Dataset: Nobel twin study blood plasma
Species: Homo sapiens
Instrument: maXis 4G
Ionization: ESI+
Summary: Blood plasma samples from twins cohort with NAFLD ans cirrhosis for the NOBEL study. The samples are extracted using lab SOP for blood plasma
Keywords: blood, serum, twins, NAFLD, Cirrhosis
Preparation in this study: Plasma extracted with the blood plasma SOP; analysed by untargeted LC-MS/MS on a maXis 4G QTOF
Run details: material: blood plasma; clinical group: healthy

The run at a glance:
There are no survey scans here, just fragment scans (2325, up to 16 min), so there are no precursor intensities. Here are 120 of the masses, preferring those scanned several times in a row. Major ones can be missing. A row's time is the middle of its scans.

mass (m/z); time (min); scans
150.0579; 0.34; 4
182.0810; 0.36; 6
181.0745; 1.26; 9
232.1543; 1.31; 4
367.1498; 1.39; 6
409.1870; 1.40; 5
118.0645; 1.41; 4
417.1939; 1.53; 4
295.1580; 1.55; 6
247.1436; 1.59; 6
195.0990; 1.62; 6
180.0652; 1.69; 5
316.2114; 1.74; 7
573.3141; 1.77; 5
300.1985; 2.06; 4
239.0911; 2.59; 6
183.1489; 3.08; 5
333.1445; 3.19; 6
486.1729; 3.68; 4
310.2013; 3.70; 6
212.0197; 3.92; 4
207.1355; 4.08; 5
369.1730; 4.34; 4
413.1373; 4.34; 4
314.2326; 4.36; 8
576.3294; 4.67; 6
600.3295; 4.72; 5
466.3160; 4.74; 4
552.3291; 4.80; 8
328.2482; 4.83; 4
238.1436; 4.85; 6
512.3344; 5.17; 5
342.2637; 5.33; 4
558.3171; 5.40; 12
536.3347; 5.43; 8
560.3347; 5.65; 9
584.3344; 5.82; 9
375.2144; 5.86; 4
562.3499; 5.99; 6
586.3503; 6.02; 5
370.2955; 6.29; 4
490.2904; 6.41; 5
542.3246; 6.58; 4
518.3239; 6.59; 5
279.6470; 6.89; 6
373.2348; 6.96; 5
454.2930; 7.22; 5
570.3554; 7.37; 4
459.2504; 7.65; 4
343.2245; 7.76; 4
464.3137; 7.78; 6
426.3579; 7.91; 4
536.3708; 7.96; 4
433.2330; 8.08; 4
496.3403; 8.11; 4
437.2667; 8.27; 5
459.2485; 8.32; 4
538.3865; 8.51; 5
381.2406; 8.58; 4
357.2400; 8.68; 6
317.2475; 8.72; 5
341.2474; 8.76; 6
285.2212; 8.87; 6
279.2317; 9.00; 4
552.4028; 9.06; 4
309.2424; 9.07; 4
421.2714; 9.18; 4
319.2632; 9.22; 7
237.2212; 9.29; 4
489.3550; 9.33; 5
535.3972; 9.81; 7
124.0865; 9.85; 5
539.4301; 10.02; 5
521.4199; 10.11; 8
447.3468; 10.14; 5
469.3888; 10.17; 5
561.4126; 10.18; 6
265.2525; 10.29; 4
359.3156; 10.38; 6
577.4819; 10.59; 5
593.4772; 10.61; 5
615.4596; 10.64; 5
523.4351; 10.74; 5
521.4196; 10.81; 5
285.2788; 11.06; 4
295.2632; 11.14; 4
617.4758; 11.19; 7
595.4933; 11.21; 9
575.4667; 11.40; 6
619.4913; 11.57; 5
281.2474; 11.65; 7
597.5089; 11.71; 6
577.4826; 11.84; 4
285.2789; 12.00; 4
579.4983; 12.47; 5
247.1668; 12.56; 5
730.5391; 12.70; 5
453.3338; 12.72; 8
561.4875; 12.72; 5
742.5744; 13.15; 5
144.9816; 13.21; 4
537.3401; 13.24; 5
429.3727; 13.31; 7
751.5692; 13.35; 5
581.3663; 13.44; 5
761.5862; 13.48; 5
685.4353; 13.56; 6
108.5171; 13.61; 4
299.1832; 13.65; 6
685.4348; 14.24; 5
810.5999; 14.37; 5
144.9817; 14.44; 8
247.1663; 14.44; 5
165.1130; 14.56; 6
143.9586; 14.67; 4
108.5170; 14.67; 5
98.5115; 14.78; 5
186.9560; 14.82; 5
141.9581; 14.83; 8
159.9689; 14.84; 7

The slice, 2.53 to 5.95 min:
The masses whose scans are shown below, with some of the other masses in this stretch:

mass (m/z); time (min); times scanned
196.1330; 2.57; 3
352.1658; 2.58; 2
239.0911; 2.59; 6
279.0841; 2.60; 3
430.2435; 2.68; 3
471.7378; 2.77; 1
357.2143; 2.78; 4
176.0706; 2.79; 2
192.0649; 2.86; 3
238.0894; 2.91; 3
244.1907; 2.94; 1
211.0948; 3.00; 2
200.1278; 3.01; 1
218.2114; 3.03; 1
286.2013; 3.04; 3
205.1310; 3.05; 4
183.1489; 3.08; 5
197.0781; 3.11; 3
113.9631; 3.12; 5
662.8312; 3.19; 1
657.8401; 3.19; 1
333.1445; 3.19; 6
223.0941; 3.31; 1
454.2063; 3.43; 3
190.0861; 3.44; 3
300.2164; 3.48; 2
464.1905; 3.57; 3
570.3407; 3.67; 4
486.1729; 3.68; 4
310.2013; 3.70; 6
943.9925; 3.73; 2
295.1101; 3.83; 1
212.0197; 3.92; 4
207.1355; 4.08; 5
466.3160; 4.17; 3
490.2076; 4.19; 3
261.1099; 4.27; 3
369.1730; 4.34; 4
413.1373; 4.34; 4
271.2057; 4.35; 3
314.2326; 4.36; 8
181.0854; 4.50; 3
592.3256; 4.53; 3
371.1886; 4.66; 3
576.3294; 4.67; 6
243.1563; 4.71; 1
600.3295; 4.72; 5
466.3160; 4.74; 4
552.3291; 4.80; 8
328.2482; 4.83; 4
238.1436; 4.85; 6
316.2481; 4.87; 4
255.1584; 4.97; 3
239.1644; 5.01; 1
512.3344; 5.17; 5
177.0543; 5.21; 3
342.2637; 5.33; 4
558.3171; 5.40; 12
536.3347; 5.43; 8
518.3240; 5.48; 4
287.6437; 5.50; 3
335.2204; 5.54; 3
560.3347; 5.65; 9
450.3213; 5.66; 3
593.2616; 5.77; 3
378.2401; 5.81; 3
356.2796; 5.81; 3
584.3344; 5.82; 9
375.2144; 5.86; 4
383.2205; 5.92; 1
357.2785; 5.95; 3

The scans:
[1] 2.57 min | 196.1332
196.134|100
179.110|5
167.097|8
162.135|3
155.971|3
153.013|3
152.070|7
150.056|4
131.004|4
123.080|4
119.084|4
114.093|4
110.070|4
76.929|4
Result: By mass alone: 152.070 C8H10NO2+, 123.080 C8H11O+.

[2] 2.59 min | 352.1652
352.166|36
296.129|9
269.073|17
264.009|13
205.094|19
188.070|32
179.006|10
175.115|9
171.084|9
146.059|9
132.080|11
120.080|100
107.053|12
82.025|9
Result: [M+H]+ of C20H21N3O3; a weak lead is H-phe-trp-oh, NC(Cc1ccccc1)C(=O)NC(Cc1c[nH]c2ccccc12)C(=O)O or something close to it. Confidence 0.58. Likely class: Carboxylic acids and derivatives.
Ranked candidates for C20H21N3O3 [M+H]+: H-phe-trp-oh, NC(Cc1ccccc1)C(=O)NC(Cc1c[nH]c2ccccc12)C(=O)O: 34%; none of these: 66%
Fragment ions: 352.166 C20H22N3O3+ (precursor); 188.070 C11H10NO2+; 146.059 C9H8NO+; 132.080 C9H10N+; 120.080 C8H10N+

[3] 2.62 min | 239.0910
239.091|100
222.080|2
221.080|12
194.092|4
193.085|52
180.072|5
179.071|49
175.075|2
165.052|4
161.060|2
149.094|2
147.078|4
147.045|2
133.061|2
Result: C12H15O5+; most likely C12H14O5 as [M+H]+. No structure assigned. A better scan would help confirm this. Confidence 0.91.
Ranked candidates for C12H14O5 [M+H]+: 3-carboxy-4-methyl-5-propylene-2-furanpropanoic acid, CC=Cc1oc(CCC(=O)O)c(C(=O)O)c1C: 32%; 3,4-dimethyl-5-carboxyethyl-2-furanacrylic acid, Cc1c(C=CC(=O)O)oc(CCC(=O)O)c1C: 13%; CC1=CC(=O)C(CC(=O)O)(CC(=O)O)C(C)=C1: 3%; CC1=CC=C(C)C(CC(=O)O)(CC(=O)O)C1=O: 3%; none of these: 49%
Fragment ions: 239.091 C12H15O5+ (precursor); 221.080 C12H13O4+; 193.085 C11H13O3+; 175.075 C11H11O2+

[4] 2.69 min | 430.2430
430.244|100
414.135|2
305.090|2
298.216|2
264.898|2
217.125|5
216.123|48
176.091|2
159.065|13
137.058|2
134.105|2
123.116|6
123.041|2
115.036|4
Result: Best ion formula, uncertain: C21H36NO8+. A better scan would help confirm this.

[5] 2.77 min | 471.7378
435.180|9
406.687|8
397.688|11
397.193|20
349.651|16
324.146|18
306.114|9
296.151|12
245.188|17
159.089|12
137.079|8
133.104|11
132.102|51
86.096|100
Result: By mass alone: 132.102 C6H14NO2+, 86.096 C5H12N+. Often a marker: 86.096 (leucine or isoleucine immonium); isomers are possible.

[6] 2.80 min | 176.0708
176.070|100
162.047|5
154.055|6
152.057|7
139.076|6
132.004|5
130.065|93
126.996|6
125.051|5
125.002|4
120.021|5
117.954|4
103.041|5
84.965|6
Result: C10H10NO2+; most likely C10H9NO2 as [M+H]+. No structure assigned. Confidence 0.87.
Ranked candidates for C10H9NO2 [M+H]+: Indole-3-acetic acid, O=C(O)Cc1c[nH]c2ccccc12: 13%; none of these: 87%
Fragment ions: 176.070 C10H10NO2+ (precursor); 130.065 C9H8N+

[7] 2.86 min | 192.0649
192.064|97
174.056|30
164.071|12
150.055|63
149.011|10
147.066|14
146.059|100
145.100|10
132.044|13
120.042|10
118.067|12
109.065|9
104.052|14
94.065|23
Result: C10H10NO3+; most likely C10H9NO3 as [M+H]+. No structure assigned. A better scan would help confirm this. Confidence 0.83.
Ranked candidates for C10H9NO3 [M+H]+: (2-oxo-2,3-dihydro-1H-indol-3-yl)acetic acid, O=C(O)CC1C(O)=Nc2ccccc21: 7%; 5-hydroxyindole-3-acetic acid, O=C(O)Cc1c[nH]c2ccc(O)cc12: 5%; none of these: 88%
Fragment ions: 192.064 C10H10NO3+ (precursor); 164.071 C9H10NO2+; 150.055 C8H8NO2+; 146.059 C9H8NO+; 132.044 C8H6NO+; 109.065 C7H9O+; 94.065 C6H8N+

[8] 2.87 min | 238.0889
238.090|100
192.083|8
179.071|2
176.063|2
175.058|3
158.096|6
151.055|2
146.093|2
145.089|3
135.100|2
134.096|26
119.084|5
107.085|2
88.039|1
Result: Losses from the precursor: CH2O2 to 192.083. By mass alone: 158.096 C11H12N+, 134.096 C9H12N+, 107.085 C8H11+, 88.039 C3H6NO2+.

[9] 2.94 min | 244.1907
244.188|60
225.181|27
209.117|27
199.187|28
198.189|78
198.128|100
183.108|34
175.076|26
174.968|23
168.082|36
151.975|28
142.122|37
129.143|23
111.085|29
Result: Best ion formula, uncertain: C13H26NO3+. Much of the strong signal is not assigned to this ion.

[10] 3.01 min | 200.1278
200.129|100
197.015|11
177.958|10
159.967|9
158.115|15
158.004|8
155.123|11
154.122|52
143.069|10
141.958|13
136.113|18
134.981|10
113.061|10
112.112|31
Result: Ion formula C10H18NO3+; adduct and structure open.

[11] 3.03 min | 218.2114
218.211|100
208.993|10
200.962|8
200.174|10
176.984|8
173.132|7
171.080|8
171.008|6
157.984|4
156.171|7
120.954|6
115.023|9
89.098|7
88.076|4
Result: Ion formula C12H28NO2+; adduct and structure open. A better scan would help confirm this.

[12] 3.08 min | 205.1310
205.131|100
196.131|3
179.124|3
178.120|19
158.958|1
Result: Best ion formula, uncertain: C10H18N2NaO+. Confidence 0.84.
Fragment ions: 205.131 C10H18N2NaO+ (precursor); 178.120 C9H17NNaO+

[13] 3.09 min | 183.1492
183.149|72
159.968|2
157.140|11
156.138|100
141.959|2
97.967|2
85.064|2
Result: C10H19N2O+; most likely C10H18N2O as [M+H]+. No structure assigned. Confidence 0.99.
Fragment ions: 183.149 C10H19N2O+ (precursor); 156.138 C9H18NO+

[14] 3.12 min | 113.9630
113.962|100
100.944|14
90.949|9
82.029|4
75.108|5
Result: Likely inorganic or metal-containing ion. Confidence 0.65.

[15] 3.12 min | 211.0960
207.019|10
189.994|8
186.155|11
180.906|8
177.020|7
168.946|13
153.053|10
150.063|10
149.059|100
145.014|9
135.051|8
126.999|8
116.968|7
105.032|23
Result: C11H15O4+; most likely C11H14O4 as [M+H]+. No structure assigned. Confidence 0.74.
Ranked candidates for C11H14O4 [M+H]+: 2-(2-Hydroxyethoxy)ethyl benzoate, O=C(OCCOCCO)c1ccccc1: 29%; none of these: 71%
Fragment ions: 153.053 C8H9O3+; 149.059 C9H9O2+

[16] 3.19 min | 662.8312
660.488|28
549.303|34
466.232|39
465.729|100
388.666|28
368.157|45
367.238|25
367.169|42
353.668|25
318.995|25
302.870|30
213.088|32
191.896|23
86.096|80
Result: By mass alone: 86.096 C5H12N+. Often a marker: 86.096 (leucine or isoleucine immonium); isomers are possible.

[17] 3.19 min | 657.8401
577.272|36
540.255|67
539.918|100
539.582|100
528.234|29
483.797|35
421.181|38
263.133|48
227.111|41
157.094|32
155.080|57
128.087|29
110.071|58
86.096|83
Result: By mass alone: 110.071 C5H8N3+, 86.096 C5H12N+. Often a marker: 110.071 (histidine immonium), 86.096 (leucine or isoleucine immonium); isomers are possible.

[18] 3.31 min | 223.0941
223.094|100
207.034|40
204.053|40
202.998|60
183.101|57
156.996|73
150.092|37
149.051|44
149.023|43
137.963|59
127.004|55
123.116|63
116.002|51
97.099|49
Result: Best ion formula, uncertain: C10H16NaO4+. This ion alone may not settle the call. Much of the strong signal is not assigned to this ion.

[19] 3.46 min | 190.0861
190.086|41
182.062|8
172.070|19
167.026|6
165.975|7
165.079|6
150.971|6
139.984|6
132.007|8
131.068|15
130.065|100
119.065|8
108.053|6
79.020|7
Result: C11H12NO2+; most likely C11H11NO2 as [M+H]+. No structure assigned. Confidence 0.94.
Ranked candidates for C11H11NO2 [M+H]+: Indole-3-propionic acid, O=C(O)CCc1c[nH]c2ccccc12: 16%; none of these: 84%
Fragment ions: 190.086 C11H12NO2+ (precursor); 130.065 C9H8N+

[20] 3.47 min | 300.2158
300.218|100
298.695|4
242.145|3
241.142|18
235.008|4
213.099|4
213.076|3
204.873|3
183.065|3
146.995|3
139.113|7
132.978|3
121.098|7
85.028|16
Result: Level 3: CAR 9:1 | C16H29NO4 | [M+H]+.
Fragment ions: 300.218 C16H30NO4+ (precursor); 241.142 C13H21O4+; 85.028 C4H5O2+

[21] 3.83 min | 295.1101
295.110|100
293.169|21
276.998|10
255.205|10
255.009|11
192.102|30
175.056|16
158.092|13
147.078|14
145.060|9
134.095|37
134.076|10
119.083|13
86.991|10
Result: By mass alone: 145.060 C5H9N2O3+.

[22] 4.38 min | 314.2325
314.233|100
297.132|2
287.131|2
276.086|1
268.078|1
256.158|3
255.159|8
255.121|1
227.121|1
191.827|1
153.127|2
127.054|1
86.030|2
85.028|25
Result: Lipid: CAR 10:1 (C17H31NO4, [M+H]+).
Fragment ions: 314.233 C17H32NO4+ (precursor); 255.159 C14H23O4+; 153.127 C10H17O+; 127.054 C10H7+; 85.028 C4H5O2+

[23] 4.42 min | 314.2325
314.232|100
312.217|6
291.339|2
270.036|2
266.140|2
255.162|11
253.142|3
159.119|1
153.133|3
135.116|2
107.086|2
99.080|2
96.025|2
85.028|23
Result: Ion formula C17H32NO4+; adduct and structure open. Confidence 0.96. Likely class: Fatty Acyls.
Fragment ions: 314.232 C17H32NO4+ (precursor); 135.116 C10H15+; 107.086 C8H11+; 99.080 C6H11O+; 85.028 C4H5O2+

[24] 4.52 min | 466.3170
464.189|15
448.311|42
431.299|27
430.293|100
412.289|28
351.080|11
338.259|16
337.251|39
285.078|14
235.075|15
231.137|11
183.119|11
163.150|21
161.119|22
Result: Ion formula C26H44NO6+; adduct and structure open. Confidence 0.92.
Fragment ions: 430.293 C26H40NO4+; 338.259 C24H34O+•; 337.251 C24H33O+; 235.075 C16H11O2+; 231.137 C15H19O2+; 161.119 C11H15N+•

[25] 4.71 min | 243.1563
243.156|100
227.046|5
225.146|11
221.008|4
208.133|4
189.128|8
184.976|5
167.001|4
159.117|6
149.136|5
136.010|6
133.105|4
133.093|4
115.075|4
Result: No annotation.

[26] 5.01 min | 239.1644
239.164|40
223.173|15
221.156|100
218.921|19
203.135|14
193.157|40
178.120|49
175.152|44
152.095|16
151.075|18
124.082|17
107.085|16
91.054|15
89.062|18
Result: C14H23O3+; most likely C14H22O3 as [M+H]+. No structure assigned.

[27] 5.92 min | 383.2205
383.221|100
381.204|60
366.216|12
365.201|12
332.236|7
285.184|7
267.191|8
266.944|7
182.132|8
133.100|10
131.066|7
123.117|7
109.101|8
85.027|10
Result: By mass alone: 109.101 C8H13+.

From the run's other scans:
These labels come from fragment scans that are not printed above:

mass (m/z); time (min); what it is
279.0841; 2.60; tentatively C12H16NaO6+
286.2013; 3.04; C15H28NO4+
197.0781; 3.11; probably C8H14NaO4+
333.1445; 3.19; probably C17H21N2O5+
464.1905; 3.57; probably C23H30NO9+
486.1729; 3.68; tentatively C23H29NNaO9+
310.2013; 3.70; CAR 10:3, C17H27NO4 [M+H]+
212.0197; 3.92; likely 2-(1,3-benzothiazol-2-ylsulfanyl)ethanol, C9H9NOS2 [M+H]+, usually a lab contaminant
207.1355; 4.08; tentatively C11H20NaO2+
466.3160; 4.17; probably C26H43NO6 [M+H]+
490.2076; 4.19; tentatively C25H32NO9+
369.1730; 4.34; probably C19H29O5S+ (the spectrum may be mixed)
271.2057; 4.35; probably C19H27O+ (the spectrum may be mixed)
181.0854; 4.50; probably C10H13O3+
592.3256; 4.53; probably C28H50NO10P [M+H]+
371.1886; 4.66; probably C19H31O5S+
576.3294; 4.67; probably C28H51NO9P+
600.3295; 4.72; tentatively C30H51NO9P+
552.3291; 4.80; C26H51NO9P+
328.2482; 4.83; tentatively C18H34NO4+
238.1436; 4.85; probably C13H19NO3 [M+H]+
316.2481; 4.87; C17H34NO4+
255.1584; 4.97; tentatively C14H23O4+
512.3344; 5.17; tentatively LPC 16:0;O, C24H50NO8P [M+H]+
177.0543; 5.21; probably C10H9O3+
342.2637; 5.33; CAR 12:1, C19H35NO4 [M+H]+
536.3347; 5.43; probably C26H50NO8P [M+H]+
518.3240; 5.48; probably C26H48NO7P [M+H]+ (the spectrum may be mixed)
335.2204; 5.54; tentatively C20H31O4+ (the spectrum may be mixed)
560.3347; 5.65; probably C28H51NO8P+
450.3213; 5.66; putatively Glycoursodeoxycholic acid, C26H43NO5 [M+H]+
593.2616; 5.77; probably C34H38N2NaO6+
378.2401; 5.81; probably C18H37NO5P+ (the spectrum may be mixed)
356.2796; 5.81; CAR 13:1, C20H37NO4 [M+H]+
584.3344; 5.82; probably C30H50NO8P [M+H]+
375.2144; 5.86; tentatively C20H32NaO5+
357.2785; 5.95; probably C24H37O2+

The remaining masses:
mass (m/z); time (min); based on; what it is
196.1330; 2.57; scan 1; unassigned
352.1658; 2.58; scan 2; tentatively H-phe-trp-oh or an isomer, C20H21N3O3 [M+H]+
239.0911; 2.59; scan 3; probably C12H14O5 [M+H]+
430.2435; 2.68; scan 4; tentatively C21H36NO8+
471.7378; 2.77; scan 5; unassigned
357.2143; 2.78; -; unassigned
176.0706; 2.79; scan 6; probably C10H9NO2 [M+H]+
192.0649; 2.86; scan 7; probably C10H9NO3 [M+H]+
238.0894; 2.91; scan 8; unassigned
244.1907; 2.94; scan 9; tentatively C13H26NO3+ (the spectrum may be mixed)
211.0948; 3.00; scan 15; probably C11H14O4 [M+H]+
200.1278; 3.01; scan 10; probably C10H18NO3+
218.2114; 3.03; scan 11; probably C12H28NO2+
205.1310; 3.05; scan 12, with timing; probably [M+Na]+ of the molecule that gives 183.1489 (C10H18N2O)
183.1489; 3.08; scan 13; probably C10H18N2O [M+H]+
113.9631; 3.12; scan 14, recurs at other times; probably an inorganic or metal-containing ion (perhaps background, or a peak's tail)
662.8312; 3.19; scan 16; unassigned
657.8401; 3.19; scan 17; unassigned
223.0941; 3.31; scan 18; tentatively C10H16NaO4+ (the spectrum may be mixed)
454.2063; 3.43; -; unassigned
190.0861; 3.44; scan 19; probably C11H11NO2 [M+H]+
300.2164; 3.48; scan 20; CAR 9:1, C16H29NO4 [M+H]+
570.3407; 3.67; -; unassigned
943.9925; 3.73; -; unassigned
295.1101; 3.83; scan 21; unassigned
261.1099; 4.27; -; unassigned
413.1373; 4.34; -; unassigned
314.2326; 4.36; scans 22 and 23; CAR 10:1, C17H31NO4 [M+H]+
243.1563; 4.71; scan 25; unassigned
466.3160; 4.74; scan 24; C26H44NO6+
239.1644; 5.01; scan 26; probably C14H22O3 [M+H]+
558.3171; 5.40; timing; probably [M+Na]+ of the molecule that gives 536.3347 (C26H50NO8P)
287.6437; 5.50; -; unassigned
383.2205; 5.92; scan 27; unassigned

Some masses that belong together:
- At 3.08 min, 2 masses probably come from one molecule, C10H18N2O: 183.1489 [M+H]+ and 205.1310 [M+Na]+.
- At 5.43 min, 2 masses probably come from one molecule, C26H50NO8P: 536.3347 [M+H]+ and 558.3171 [M+Na]+.